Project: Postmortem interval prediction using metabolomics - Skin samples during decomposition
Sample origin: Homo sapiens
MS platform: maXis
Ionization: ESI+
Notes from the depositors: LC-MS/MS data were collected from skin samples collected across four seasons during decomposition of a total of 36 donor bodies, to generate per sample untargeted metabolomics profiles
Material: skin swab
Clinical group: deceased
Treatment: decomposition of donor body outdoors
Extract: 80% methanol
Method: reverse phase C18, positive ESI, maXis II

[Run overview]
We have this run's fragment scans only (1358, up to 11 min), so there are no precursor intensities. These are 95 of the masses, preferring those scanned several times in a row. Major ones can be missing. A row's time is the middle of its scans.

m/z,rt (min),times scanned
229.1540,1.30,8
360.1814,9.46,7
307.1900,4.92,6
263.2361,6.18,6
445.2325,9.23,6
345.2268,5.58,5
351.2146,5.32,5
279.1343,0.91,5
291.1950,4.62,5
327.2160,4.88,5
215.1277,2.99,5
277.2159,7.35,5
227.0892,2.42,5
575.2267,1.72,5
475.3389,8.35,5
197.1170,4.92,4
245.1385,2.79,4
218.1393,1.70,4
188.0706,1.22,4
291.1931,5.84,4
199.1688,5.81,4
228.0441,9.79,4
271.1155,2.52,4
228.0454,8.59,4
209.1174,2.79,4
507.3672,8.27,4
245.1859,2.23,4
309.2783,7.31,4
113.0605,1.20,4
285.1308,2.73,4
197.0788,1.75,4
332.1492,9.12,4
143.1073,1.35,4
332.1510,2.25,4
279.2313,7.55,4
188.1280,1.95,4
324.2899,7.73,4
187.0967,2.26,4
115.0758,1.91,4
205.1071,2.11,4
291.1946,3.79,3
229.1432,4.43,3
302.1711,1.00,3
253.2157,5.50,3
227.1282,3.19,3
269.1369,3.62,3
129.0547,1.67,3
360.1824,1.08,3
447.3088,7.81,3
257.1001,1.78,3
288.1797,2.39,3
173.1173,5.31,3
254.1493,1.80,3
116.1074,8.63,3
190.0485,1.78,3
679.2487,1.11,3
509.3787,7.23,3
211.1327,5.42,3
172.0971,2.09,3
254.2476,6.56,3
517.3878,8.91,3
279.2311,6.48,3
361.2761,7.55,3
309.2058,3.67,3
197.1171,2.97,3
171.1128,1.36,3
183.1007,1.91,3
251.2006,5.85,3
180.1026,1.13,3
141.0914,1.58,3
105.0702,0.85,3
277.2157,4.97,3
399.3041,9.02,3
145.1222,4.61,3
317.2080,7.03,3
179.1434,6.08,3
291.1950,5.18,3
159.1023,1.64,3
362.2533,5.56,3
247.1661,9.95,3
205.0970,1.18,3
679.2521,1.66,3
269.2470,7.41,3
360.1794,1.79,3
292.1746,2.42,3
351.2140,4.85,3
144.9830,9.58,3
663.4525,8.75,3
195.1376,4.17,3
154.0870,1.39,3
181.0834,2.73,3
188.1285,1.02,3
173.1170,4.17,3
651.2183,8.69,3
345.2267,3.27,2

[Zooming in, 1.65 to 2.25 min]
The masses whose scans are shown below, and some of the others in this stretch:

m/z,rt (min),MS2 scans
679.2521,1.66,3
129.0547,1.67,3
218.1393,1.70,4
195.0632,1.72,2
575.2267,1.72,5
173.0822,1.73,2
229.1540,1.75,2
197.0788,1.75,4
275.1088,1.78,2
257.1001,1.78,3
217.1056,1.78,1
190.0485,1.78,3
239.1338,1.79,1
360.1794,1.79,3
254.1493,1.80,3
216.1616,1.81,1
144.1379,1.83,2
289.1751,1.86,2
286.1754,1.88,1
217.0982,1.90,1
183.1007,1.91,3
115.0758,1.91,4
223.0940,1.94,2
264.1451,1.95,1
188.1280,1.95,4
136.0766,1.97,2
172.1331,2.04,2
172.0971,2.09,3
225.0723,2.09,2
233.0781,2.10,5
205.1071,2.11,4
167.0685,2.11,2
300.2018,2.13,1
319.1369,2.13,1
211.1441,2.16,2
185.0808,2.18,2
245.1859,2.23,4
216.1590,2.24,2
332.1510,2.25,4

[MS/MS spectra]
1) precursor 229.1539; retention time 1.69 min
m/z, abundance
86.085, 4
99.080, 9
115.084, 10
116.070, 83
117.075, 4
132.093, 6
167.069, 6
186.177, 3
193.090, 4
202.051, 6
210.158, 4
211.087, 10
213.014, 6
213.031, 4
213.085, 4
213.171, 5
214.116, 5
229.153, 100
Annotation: C11H21N2O3+; most likely C11H20N2O3 as [M+H]+. No structure assigned. Estimated probability 0.78.
Peaks:
- 99.080 C6H11O+
- 116.070 C5H10NO2+
- 229.153 C11H21N2O3+ precursor

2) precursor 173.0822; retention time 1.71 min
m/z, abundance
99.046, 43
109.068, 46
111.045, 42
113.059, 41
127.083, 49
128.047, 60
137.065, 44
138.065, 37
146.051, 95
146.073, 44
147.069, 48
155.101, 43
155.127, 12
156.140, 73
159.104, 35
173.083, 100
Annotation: Ion formula probably C8H13O4+. This scan alone may not settle the call.

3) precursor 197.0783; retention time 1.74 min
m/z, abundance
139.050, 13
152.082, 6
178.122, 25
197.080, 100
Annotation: Ion formula probably C10H13O4+. This scan alone may not settle the call.

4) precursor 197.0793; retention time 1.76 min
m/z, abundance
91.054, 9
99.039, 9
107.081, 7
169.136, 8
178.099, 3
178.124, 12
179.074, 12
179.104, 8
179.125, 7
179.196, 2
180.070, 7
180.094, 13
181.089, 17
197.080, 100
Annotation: Ion formula probably C10H13O4+. This scan alone may not settle the call.

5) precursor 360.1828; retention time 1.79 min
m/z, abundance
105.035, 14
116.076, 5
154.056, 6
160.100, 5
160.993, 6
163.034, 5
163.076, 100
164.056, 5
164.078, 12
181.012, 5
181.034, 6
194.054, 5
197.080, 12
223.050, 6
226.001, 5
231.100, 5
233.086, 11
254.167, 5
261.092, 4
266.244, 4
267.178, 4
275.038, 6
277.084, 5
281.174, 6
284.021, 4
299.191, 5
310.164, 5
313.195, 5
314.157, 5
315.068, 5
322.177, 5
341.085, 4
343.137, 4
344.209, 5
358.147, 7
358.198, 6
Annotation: [M+NH4]+ of C20H22O5; probably Di(propylene glycol) dibenzoate, CC(COCC(C)OC(=O)c1ccccc1)OC(=O)c1ccccc1 or a near isomer. Estimated probability 0.79. Likely class: Benzene and substituted derivatives. This scan alone may not settle the call.
Candidates for C20H22O5 [M+NH4]+, with the chance of each:
- Di(propylene glycol) dibenzoate, CC(COCC(C)OC(=O)c1ccccc1)OC(=O)c1ccccc1 (46%)
- 2-(2-benzoyloxypropoxy)propyl benzoate, CC(COC(=O)c1ccccc1)OCC(C)OC(=O)c1ccccc1 (19%)
- 2-(1-benzoyloxypropan-2-yloxy)propyl benzoate, CC(COC(=O)c1ccccc1)OC(C)COC(=O)c1ccccc1 (9%)
- 3-(3-benzoyloxypropoxy)propyl benzoate, O=C(OCCCOCCCOC(=O)c1ccccc1)c1ccccc1 (8%)
- not listed (18%)
Peaks:
- 105.035 C7H5O+
- 163.076 C10H11O2+
- 164.056 C5H10NO5+
- 181.012 C8H5O5+
- 197.080 C10H13O4+
- 231.100 C14H15O3+
- 261.092 C18H13O2+
- 310.164 C16H24NO5+ loss of C4H2

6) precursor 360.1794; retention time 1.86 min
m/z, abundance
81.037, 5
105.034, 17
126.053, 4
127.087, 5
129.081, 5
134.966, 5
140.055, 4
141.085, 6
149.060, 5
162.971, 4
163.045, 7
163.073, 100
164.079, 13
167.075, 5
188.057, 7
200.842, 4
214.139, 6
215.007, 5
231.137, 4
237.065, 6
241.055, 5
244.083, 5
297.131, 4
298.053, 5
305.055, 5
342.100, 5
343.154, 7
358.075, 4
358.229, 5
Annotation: Ion formula probably C20H26NO5+. Some main peaks are unassigned, so the spectrum may be mixed.

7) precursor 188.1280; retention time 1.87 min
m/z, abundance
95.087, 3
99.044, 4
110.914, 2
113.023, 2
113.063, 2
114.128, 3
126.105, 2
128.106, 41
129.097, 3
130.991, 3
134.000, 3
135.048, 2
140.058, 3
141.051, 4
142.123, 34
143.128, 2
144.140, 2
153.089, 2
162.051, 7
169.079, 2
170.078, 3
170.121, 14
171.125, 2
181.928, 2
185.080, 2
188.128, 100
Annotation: C9H18NO3+; most likely C9H17NO3 as [M+H]+. No structure assigned. Estimated probability 0.95.
Peaks:
- 95.087 C7H11+ loss of C2H7NO3
- 99.044 C5H7O2+ loss of C4H11NO
- 114.128 C7H16N+ loss of C2H2O3
- 128.106 C7H14NO+ loss of C2H4O2
- 142.123 C8H16NO+ loss of CH2O2
- 144.140 C8H18NO+ loss of CO2
- 153.089 C9H13O2+ loss of H2O + NH3
- 188.128 C9H18NO3+ precursor

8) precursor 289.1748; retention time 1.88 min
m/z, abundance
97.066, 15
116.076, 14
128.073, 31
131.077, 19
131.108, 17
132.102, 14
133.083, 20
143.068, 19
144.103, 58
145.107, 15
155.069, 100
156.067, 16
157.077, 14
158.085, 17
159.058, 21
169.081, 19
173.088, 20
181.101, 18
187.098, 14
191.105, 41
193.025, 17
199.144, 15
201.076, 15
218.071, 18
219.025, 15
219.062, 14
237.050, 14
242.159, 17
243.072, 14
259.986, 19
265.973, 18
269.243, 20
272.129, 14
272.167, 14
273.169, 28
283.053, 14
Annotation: By mass alone: 131.108 C7H15O2+, 97.066 C6H9O+.

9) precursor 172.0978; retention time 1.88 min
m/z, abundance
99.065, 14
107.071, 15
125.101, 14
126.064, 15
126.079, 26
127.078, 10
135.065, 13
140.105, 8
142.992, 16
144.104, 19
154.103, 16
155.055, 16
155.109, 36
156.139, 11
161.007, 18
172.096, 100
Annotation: Precursor loses CO to 144.104, CH3NO to 127.078.

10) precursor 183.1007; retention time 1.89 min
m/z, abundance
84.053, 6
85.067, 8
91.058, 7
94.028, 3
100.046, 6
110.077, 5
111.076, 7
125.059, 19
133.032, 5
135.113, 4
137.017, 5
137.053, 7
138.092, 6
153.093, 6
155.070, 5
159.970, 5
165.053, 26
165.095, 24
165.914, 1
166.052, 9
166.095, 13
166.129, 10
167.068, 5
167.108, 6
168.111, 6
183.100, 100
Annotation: Ion formula probably C10H15O3+.

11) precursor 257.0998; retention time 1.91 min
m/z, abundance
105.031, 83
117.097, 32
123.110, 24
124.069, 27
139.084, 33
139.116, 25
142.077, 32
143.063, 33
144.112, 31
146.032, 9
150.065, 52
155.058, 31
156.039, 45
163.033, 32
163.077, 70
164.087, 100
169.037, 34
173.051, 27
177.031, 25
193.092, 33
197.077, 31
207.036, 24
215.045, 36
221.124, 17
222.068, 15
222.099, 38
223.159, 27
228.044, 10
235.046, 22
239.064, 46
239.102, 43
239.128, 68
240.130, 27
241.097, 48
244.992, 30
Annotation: Precursor loses HCl to 221.124, C2H4O2 to 197.077.

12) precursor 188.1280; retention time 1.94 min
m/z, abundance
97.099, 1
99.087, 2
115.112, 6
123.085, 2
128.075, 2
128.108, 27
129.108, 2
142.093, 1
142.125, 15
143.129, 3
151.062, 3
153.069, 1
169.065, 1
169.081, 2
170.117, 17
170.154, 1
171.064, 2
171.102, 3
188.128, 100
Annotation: C9H18NO3+; most likely C9H17NO3 as [M+H]+. No structure assigned. Estimated probability 0.94.
Peaks:
- 115.112 C7H15O+ loss of C2H3NO2
- 128.108 C7H14NO+ loss of C2H4O2
- 170.117 C9H16NO2+ loss of H2O
- 171.102 C9H15O3+ loss of NH3
- 188.128 C9H18NO3+ precursor

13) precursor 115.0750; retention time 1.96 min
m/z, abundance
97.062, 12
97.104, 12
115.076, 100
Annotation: Ion formula probably C6H11O2+. This scan alone may not settle the call.

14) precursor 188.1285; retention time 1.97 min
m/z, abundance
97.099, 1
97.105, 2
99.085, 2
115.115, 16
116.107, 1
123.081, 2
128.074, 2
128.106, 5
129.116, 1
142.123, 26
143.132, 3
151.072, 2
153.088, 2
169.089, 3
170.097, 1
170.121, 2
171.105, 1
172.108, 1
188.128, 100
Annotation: C9H18NO3+; most likely C9H17NO3 as [M+H]+. No structure assigned. Estimated probability 0.89.
Peaks:
- 116.107 C6H14NO+ loss of C3H4O2
- 123.081 C8H11O+
- 128.106 C7H14NO+ loss of C2H4O2
- 142.123 C8H16NO+ loss of CH2O2
- 188.128 C9H18NO3+ precursor

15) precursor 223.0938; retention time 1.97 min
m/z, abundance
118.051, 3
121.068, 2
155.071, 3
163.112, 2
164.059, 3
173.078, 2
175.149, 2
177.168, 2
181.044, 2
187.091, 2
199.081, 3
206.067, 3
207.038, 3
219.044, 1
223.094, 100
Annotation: Ion formula probably C10H16NaO4+. This scan alone may not settle the call.

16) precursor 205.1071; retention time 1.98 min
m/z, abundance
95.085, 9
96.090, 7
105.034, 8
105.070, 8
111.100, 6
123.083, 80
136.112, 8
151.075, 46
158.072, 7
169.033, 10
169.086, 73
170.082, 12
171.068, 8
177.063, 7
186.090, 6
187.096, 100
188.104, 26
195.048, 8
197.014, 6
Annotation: C9H17O5+; most likely C9H16O5 as [M+H]+. No structure assigned. Estimated probability 0.94.
Peaks:
- 95.085 C7H11+
- 105.034 C7H5O+
- 105.070 C8H9+
- 151.075 C9H11O2+ loss of 3 H2O
- 169.086 C9H13O3+ loss of 2 H2O
- 187.096 C9H15O4+ loss of H2O

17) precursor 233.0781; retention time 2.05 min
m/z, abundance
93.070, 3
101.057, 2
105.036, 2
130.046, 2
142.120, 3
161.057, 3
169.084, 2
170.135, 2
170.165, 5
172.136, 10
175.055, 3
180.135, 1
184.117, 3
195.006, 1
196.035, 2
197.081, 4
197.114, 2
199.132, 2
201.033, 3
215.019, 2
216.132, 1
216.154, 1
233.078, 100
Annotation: Ion formula probably C11H14NaO4+. Another ion of the same compound would help confirm this.

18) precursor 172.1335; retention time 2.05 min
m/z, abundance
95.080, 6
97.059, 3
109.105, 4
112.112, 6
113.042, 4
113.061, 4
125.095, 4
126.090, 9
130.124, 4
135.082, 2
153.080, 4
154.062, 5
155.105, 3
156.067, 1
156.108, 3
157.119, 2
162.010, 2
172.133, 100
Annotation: Ion formula probably C9H18NO2+.

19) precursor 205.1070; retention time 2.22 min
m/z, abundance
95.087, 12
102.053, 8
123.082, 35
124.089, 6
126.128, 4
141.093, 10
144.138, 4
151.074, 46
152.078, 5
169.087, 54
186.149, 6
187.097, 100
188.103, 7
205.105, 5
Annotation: C9H17O5+; most likely C9H16O5 as [M+H]+. No structure assigned. Estimated probability 0.95.
Peaks:
- 95.087 C7H11+
- 123.082 C8H11O+
- 151.074 C9H11O2+ loss of 3 H2O
- 169.087 C9H13O3+ loss of 2 H2O
- 187.097 C9H15O4+ loss of H2O
- 205.105 C9H17O5+ precursor

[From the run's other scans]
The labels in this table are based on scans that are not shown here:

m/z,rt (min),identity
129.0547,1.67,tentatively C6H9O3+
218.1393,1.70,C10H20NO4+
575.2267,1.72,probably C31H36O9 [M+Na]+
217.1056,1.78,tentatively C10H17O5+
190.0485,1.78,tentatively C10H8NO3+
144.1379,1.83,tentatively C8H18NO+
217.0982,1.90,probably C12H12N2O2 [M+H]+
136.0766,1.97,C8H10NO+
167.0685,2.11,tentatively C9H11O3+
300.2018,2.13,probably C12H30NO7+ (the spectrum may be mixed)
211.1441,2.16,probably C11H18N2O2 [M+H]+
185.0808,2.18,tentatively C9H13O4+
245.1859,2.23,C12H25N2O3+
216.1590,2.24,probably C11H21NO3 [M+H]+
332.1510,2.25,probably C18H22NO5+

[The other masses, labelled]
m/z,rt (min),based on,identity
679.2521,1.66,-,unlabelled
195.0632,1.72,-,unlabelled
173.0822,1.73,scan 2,tentatively C8H13O4+
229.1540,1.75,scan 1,probably C11H20N2O3 [M+H]+
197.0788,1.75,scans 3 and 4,tentatively C10H13O4+
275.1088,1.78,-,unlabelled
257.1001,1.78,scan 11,unlabelled
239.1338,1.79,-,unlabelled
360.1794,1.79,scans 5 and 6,"likely Di(propylene glycol) dibenzoate or an isomer, C20H22O5 [M+NH4]+, usually a lab contaminant"
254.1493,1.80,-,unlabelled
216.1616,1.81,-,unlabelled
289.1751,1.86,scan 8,unlabelled
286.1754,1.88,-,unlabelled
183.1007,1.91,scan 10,tentatively C10H15O3+
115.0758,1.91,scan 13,tentatively C6H11O2+
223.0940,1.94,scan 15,tentatively C10H16NaO4+
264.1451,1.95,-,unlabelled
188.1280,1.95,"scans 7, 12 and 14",probably C9H17NO3 [M+H]+
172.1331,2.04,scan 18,tentatively C9H18NO2+
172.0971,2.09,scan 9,unlabelled
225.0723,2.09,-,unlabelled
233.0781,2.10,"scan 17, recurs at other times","tentatively C11H14NaO4+ (perhaps background, or a peak's tail)"
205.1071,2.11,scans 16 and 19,probably C9H16O5 [M+H]+
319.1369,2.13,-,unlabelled